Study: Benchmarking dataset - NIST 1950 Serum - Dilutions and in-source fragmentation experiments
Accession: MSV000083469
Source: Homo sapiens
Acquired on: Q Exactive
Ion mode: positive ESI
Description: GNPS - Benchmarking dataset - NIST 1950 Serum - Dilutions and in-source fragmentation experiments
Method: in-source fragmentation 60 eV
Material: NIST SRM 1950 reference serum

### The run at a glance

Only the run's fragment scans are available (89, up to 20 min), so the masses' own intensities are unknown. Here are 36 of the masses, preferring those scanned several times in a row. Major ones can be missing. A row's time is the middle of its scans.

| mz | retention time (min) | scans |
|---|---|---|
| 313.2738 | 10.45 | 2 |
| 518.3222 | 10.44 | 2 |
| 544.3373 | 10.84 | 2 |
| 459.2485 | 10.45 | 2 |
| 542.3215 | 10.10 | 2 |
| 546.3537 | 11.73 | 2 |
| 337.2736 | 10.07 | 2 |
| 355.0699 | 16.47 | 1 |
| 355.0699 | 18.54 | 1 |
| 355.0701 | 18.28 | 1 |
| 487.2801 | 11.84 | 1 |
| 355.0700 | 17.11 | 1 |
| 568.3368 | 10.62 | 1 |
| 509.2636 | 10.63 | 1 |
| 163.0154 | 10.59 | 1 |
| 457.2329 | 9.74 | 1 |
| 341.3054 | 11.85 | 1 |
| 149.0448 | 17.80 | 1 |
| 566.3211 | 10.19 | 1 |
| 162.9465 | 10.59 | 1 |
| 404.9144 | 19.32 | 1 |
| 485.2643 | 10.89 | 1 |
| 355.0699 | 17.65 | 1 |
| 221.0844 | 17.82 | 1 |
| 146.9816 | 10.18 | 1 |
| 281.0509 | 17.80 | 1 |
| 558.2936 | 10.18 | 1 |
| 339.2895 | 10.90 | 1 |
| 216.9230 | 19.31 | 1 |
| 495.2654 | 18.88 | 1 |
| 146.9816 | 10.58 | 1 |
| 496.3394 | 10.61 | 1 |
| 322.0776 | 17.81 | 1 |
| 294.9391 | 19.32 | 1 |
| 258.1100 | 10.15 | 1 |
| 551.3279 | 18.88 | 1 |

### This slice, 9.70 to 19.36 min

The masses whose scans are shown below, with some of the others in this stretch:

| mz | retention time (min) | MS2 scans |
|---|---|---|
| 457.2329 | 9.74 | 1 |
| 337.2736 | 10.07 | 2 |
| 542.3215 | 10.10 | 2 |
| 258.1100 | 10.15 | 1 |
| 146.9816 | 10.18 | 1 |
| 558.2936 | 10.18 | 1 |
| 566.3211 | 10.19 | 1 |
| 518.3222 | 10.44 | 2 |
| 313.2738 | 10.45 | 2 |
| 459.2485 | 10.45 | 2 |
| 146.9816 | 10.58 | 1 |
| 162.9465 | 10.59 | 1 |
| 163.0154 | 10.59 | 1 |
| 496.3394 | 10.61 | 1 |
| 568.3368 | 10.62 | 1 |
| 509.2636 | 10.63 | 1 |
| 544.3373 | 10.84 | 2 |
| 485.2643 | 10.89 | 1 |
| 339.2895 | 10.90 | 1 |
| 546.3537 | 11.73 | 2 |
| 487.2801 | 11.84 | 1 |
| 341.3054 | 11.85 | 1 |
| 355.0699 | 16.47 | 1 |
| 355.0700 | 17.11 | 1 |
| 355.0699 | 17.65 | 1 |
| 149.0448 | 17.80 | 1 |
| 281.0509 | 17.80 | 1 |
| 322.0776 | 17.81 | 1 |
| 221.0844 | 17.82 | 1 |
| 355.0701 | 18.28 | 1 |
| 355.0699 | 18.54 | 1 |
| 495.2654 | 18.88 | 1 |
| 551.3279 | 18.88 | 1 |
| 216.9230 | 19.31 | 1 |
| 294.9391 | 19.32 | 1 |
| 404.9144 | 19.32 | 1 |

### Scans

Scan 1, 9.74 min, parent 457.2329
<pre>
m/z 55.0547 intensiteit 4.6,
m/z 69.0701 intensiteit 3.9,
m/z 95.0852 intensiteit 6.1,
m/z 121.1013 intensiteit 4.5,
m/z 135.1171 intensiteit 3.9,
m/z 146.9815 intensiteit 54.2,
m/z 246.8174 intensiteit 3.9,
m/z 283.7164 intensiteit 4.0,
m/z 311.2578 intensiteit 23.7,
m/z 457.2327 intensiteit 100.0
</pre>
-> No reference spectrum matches. Tentative formulas, best first: C21H39NaO7P+, score 0.82. Top candidate: [M+Na]+ of C21H39O7P. Assuming C21H39NaO7P+: assigned ions: 311.2578 C19H35O3+, 146.9815 C2H5NaO4P+, 135.1171 C10H15+, 121.1013 C9H13+, 95.0852 C7H11+, 69.0701 C5H9+, 55.0547 C4H7+.

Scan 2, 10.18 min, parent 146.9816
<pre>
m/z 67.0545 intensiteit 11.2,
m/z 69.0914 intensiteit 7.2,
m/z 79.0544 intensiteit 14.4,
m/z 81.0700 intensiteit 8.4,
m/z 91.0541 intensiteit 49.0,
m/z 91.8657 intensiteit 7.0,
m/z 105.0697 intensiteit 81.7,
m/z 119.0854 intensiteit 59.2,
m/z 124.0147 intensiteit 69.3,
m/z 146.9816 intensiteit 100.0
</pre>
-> Tentative composition C2H5NaO4P+. Possibly formed in the source. Much of the strong signal is not assigned to this ion.

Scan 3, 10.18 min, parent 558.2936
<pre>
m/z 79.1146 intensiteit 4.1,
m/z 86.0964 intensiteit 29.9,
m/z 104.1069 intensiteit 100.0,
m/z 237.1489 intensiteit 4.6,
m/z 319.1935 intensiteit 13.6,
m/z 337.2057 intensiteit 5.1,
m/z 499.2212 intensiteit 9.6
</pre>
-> A weak lead: LPC 18:2, C26H50NO7P, [M+K]+. Estimated probability 0.57.
Peaks: 499.2212 = C23H41KO7P+ (C3H9N lost); 237.1489 = C14H21O3+; 104.1069 = C5H14NO+; 86.0964 = C5H12N+

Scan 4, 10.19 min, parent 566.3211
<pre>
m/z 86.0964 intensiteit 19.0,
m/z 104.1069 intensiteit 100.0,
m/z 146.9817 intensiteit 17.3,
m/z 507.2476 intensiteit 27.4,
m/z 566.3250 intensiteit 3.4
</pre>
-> A weak lead: LPC 20:4, C28H50NO7P, [M+Na]+. Estimated probability 0.54.
Peaks: 566.3250 = C28H50NNaO7P+ precursor; 507.2476 = C25H41NaO7P+ (C3H9N lost); 146.9817 = C2H5NaO4P+; 104.1069 = C5H14NO+; 86.0964 = C5H12N+

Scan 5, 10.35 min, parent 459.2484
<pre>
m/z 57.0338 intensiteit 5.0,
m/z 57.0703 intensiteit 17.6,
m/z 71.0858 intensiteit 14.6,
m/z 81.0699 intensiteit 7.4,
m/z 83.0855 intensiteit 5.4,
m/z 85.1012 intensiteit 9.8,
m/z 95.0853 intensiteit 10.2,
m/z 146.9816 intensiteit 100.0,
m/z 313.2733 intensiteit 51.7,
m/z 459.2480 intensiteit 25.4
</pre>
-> Tentative composition C21H41NaO7P+. Estimated probability 0.59. Likely class: Glycerophospholipids.
Peaks: 459.2480 = C21H41NaO7P+ precursor; 313.2733 = C19H37O3+ (C2H4NaO4P lost); 146.9816 = C2H5NaO4P+; 95.0853 = C7H11+; 85.1012 = C6H13+; 83.0855 = C6H11+; 81.0699 = C6H9+; 71.0858 = C5H11+; 57.0703 = C4H9+; 57.0338 = C3H5O+
Structure candidates for C21H41O7P [M+Na]+, most likely first: CCCCCCCCCCCCCCCC(=O)OCC(O)COP1(=O)OCCO1 (in silico) (0.12); other (0.88)

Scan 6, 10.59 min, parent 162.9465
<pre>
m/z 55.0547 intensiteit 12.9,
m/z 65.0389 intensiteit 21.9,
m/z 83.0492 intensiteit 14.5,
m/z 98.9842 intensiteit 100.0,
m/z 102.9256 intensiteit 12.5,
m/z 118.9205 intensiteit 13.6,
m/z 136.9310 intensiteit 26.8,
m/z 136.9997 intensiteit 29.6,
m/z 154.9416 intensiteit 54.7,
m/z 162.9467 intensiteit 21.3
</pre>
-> Reads as inorganic or metal-containing ion. Estimated probability 0.80.

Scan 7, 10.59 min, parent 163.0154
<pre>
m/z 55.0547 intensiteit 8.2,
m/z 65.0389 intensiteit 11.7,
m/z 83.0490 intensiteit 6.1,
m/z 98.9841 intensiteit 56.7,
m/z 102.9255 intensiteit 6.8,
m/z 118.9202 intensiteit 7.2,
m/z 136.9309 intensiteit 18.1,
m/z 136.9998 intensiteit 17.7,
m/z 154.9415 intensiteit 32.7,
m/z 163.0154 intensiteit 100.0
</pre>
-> Tentative composition C5H8O4P+. Estimated probability 0.64.
Peaks: 163.0154 = C5H8O4P+ precursor; 136.9998 = C3H6O4P+ (C2H2 lost); 98.9841 = H4O4P+ (C5H4 lost); 83.0490 = C5H7O+ (HPO3 lost); 65.0389 = C5H5+ (H3PO4 lost); 55.0547 = C4H7+ (CHO4P lost)

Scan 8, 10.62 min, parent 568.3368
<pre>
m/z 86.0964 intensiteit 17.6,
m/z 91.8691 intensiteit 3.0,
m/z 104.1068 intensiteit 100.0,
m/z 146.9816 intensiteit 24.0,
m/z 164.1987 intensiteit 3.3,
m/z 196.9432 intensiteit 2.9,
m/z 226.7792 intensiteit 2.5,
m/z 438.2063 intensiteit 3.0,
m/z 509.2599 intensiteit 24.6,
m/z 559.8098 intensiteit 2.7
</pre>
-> A weak lead: LPC 20:3, C28H52NO7P, [M+Na]+. Estimated probability 0.63.
Peaks: 146.9816 = C2H5NaO4P+; 104.1068 = C5H14NO+; 86.0964 = C5H12N+

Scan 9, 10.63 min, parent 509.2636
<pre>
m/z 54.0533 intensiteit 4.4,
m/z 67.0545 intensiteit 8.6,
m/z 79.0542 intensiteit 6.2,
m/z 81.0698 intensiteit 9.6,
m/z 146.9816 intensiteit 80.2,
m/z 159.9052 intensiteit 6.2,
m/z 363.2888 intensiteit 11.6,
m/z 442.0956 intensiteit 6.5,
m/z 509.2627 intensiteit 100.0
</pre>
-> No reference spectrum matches. Tentative formulas, best first: C25H43NaO7P+, score 0.75. Top candidate: [M+Na]+ of C25H43O7P. Assuming C25H43NaO7P+: peaks explained: 363.2888 C23H39O3+, 146.9816 C2H5NaO4P+, 81.0698 C6H9+, 79.0542 C6H7+, 67.0545 C5H7+.

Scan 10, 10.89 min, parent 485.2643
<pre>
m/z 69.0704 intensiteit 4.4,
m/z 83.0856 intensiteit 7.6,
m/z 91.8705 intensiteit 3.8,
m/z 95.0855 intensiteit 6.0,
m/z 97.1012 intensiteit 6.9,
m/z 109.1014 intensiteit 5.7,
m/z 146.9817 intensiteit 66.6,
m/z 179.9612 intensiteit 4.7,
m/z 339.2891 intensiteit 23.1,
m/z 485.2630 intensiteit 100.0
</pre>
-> Tentative composition C23H43NaO7P+. Estimated probability 0.61.
Peaks: 485.2630 = C23H43NaO7P+ precursor; 339.2891 = C21H39O3+ (C2H4NaO4P lost); 146.9817 = C2H5NaO4P+; 109.1014 = C8H13+; 97.1012 = C7H13+; 95.0855 = C7H11+; 83.0856 = C6H11+; 69.0704 = C5H9+
Structure candidates for C23H43O7P [M+Na]+, most likely first: CCCCCCCCC=CCCCCCCCC(=O)OCC(O)COP1(=O)OCCO1 (in silico) (0.13); other (0.87)

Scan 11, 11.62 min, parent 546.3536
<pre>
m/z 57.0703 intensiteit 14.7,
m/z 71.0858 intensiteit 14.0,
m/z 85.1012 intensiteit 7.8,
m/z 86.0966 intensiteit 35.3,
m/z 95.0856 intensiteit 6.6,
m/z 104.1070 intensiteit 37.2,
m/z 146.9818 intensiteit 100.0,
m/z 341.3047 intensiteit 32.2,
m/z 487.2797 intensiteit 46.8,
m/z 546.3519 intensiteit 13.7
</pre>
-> C26H54NNaO7P+; most likely C26H54NO7P as [M+Na]+. No structure assigned. Estimated probability 0.99. Likely class: Glycerophospholipids.
Peaks: 546.3519 = C26H54NNaO7P+ precursor; 487.2797 = C23H45NaO7P+ (C3H9N lost); 341.3047 = C21H41O3+; 146.9818 = C2H5NaO4P+; 104.1070 = C5H14NO+; 95.0856 = C7H11+; 86.0966 = C5H12N+; 85.1012 = C6H13+; 71.0858 = C5H11+; 57.0703 = C4H9+

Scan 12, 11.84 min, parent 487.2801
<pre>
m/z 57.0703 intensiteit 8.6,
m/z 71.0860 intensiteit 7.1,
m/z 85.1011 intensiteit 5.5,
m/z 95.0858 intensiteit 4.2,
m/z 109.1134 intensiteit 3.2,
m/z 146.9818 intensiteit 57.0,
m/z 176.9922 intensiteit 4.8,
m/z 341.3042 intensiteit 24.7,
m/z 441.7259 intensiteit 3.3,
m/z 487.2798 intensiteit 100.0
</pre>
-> Tentative composition C23H45NaO7P+. Estimated probability 0.57.
Peaks: 487.2798 = C23H45NaO7P+ precursor; 341.3042 = C21H41O3+ (C2H4NaO4P lost); 176.9922 = C3H7NaO5P+; 146.9818 = C2H5NaO4P+; 95.0858 = C7H11+; 85.1011 = C6H13+; 71.0860 = C5H11+; 57.0703 = C4H9+
Structure candidates for C23H45O7P [M+Na]+, most likely first: CCCCCCCCCCCCCCCCCC(=O)OCC(O)COP1(=O)OCCO1 (in silico) (0.14); other (0.86)

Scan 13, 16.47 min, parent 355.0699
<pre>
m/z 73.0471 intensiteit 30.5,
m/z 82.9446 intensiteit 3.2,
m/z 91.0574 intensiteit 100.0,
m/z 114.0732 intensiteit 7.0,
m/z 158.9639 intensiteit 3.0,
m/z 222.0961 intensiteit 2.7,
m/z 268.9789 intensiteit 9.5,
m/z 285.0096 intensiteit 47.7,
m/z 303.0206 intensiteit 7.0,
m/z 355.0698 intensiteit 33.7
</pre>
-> Reads as siloxane background ion. Estimated probability 0.95.

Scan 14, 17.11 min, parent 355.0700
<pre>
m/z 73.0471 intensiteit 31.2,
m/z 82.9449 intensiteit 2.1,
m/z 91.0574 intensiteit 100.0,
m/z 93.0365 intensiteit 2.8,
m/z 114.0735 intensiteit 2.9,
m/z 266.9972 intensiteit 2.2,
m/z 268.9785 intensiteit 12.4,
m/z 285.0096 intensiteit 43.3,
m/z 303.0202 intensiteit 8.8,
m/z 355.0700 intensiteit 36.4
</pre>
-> Reads as siloxane background ion. Estimated probability 0.95.

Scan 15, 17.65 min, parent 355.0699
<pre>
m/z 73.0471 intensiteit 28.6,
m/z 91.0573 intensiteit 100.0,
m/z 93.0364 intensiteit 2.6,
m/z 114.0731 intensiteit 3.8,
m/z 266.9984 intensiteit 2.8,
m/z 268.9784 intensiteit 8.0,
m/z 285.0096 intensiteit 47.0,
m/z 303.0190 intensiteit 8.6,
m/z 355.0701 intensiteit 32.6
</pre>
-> Reads as siloxane background ion. Estimated probability 0.95.

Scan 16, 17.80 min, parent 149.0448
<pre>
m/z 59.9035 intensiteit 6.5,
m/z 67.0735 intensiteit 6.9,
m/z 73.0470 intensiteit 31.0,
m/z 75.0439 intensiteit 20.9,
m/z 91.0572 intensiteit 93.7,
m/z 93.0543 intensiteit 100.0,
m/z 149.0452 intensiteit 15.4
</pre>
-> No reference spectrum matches. No confident formula. Mass differences fit C2H2O3 to 75.0439. Low-mass fragments fit 93.0543 C3H9O3+, 75.0439 C3H7O2+.

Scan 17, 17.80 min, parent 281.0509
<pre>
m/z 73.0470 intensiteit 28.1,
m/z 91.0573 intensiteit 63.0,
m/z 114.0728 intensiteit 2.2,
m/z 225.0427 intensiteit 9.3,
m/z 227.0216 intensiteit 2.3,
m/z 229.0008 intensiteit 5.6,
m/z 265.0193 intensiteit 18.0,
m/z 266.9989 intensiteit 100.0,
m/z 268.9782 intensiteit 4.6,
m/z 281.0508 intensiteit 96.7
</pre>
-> Reads as siloxane background ion. Estimated probability 0.95.

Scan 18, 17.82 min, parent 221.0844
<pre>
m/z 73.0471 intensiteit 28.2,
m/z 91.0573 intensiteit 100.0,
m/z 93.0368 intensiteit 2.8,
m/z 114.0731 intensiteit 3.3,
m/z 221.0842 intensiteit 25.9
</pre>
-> Reads as metal adduct ion. Estimated probability 0.97.

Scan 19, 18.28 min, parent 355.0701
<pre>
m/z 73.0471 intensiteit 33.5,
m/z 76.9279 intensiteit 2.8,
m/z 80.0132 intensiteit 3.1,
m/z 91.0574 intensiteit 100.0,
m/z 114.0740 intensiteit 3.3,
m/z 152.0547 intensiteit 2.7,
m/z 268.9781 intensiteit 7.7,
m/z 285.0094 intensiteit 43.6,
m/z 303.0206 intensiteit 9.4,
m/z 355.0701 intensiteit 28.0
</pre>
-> Reads as siloxane background ion. Estimated probability 0.95.

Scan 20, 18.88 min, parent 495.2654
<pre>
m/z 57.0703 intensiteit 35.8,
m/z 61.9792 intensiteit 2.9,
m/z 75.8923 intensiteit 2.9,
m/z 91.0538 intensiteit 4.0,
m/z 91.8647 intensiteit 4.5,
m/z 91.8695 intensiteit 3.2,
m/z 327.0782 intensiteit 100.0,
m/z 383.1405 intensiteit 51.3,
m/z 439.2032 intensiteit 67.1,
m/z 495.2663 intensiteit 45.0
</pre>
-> C30H40O4P+; most likely C30H39O4P as [M+H]+. No structure assigned. Estimated probability 0.89.
Peaks: 495.2663 = C30H40O4P+ precursor; 439.2032 = C26H32O4P+ (C4H8 lost); 383.1405 = C22H24O4P+ (C8H16 lost); 327.0782 = C18H16O4P+ (C12H24 lost); 91.0538 = C7H7+; 57.0703 = C4H9+
Structure candidates for C30H39O4P [M+H]+, most likely first: tris(4-tert-butylphenyl) phosphate, CC(C)(C)c1ccc(OP(=O)(Oc2ccc(C(C)(C)C)cc2)Oc2ccc(C(C)(C)C)cc2)cc1 (0.23); Tris(tert-butylphenyl) phosphate, CC(C)(C)c1ccccc1OP(=O)(Oc1ccccc1C(C)(C)C)Oc1ccccc1C(C)(C)C (0.08); other (0.69)

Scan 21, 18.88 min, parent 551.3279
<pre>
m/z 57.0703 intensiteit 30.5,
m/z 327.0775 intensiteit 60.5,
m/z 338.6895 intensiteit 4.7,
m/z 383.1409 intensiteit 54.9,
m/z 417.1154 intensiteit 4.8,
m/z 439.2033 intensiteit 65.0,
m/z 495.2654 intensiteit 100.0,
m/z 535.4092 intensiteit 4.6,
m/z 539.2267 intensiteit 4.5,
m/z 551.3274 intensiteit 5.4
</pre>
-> [M+H]+ of C34H47O4P; best candidate, uncertain: bis(2,4-ditert-butylphenyl) phenyl phosphate, CC(C)(C)c1ccc(OP(=O)(Oc2ccccc2)Oc2ccc(C(C)(C)C)cc2C(C)(C)C)c(C(C)(C)C)c1. Estimated probability 0.67. Likely class: Organic phosphoric acids and derivatives.
Peaks: 551.3274 = C34H48O4P+ precursor; 495.2654 = C30H40O4P+ (C4H8 lost); 439.2033 = C26H32O4P+ (C8H16 lost); 383.1409 = C22H24O4P+ (C12H24 lost); 327.0775 = C18H16O4P+; 57.0703 = C4H9+
Structure candidates for C34H47O4P [M+H]+, most likely first: bis(2,4-ditert-butylphenyl) phenyl phosphate, CC(C)(C)c1ccc(OP(=O)(Oc2ccccc2)Oc2ccc(C(C)(C)C)cc2C(C)(C)C)c(C(C)(C)C)c1 (0.67); other (0.33)

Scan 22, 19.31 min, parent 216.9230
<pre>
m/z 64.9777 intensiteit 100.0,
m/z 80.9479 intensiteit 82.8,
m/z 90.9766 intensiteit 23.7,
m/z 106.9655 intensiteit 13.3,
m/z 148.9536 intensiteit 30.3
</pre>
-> Reads as inorganic or metal-containing ion. Estimated probability 0.80.

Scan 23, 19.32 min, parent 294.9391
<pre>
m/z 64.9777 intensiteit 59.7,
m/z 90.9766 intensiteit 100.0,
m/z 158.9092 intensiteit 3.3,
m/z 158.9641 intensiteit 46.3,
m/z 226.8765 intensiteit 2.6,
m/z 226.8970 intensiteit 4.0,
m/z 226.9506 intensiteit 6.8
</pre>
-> Reads as salt cluster ion. Estimated probability 0.80.

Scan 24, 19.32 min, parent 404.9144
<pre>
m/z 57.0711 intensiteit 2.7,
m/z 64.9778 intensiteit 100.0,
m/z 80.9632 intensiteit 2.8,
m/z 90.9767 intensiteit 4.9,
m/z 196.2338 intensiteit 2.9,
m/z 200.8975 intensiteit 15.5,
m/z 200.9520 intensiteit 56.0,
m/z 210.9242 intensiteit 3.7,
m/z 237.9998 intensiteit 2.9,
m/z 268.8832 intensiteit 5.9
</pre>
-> Reads as inorganic or metal-containing ion. Estimated probability 0.80.

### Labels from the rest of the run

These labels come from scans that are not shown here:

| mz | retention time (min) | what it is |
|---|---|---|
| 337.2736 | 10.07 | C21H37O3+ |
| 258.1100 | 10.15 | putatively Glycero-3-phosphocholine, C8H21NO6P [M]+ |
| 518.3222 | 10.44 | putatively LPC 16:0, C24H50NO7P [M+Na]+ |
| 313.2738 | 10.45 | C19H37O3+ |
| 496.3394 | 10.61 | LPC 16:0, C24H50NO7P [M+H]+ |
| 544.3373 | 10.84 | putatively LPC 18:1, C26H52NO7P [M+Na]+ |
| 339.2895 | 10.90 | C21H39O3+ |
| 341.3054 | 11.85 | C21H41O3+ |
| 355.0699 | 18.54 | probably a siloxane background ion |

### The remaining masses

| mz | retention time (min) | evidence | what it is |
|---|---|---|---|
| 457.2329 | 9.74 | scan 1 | unassigned |
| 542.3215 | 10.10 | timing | probably [M+Na]+ of the molecule that gives 558.2936 (tentatively LPC 18:2) |
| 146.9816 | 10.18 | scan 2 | tentatively C2H5NaO4P+ (the spectrum may be mixed) |
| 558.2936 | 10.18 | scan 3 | tentatively LPC 18:2, C26H50NO7P [M+K]+ |
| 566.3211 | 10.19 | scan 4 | tentatively LPC 20:4, C28H50NO7P [M+Na]+ |
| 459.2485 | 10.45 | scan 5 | tentatively C21H41NaO7P+ |
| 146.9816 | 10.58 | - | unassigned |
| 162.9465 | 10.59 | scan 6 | probably an inorganic or metal-containing ion |
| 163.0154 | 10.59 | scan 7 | tentatively C5H8O4P+ |
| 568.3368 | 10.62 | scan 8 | tentatively LPC 20:3, C28H52NO7P [M+Na]+ |
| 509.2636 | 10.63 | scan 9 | unassigned |
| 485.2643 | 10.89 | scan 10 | tentatively C23H43NaO7P+ |
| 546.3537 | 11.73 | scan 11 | probably C26H54NO7P [M+Na]+ |
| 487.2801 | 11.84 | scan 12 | tentatively C23H45NaO7P+ |
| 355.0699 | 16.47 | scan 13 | probably a siloxane background ion |
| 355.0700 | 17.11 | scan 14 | probably a siloxane background ion |
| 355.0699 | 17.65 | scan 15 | probably a siloxane background ion |
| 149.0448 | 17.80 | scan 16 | unassigned |
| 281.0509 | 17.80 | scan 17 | probably a siloxane background ion |
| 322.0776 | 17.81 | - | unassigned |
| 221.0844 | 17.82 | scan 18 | probably a metal adduct ion |
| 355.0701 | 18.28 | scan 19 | probably a siloxane background ion |
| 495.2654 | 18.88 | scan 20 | probably C30H39O4P [M+H]+ |
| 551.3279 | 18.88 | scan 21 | tentatively bis(2,4-ditert-butylphenyl) phenyl phosphate, C34H47O4P [M+H]+, usually a lab contaminant |
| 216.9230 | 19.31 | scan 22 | probably an inorganic or metal-containing ion |
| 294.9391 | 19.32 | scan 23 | probably a salt cluster ion |
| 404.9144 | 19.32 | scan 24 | probably an inorganic or metal-containing ion |

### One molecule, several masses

- At 10.18 min, 2 masses probably come from one molecule, tentatively LPC 18:2 (C26H50NO7P): 558.2936 [M+K]+ and 542.3215 [M+Na]+.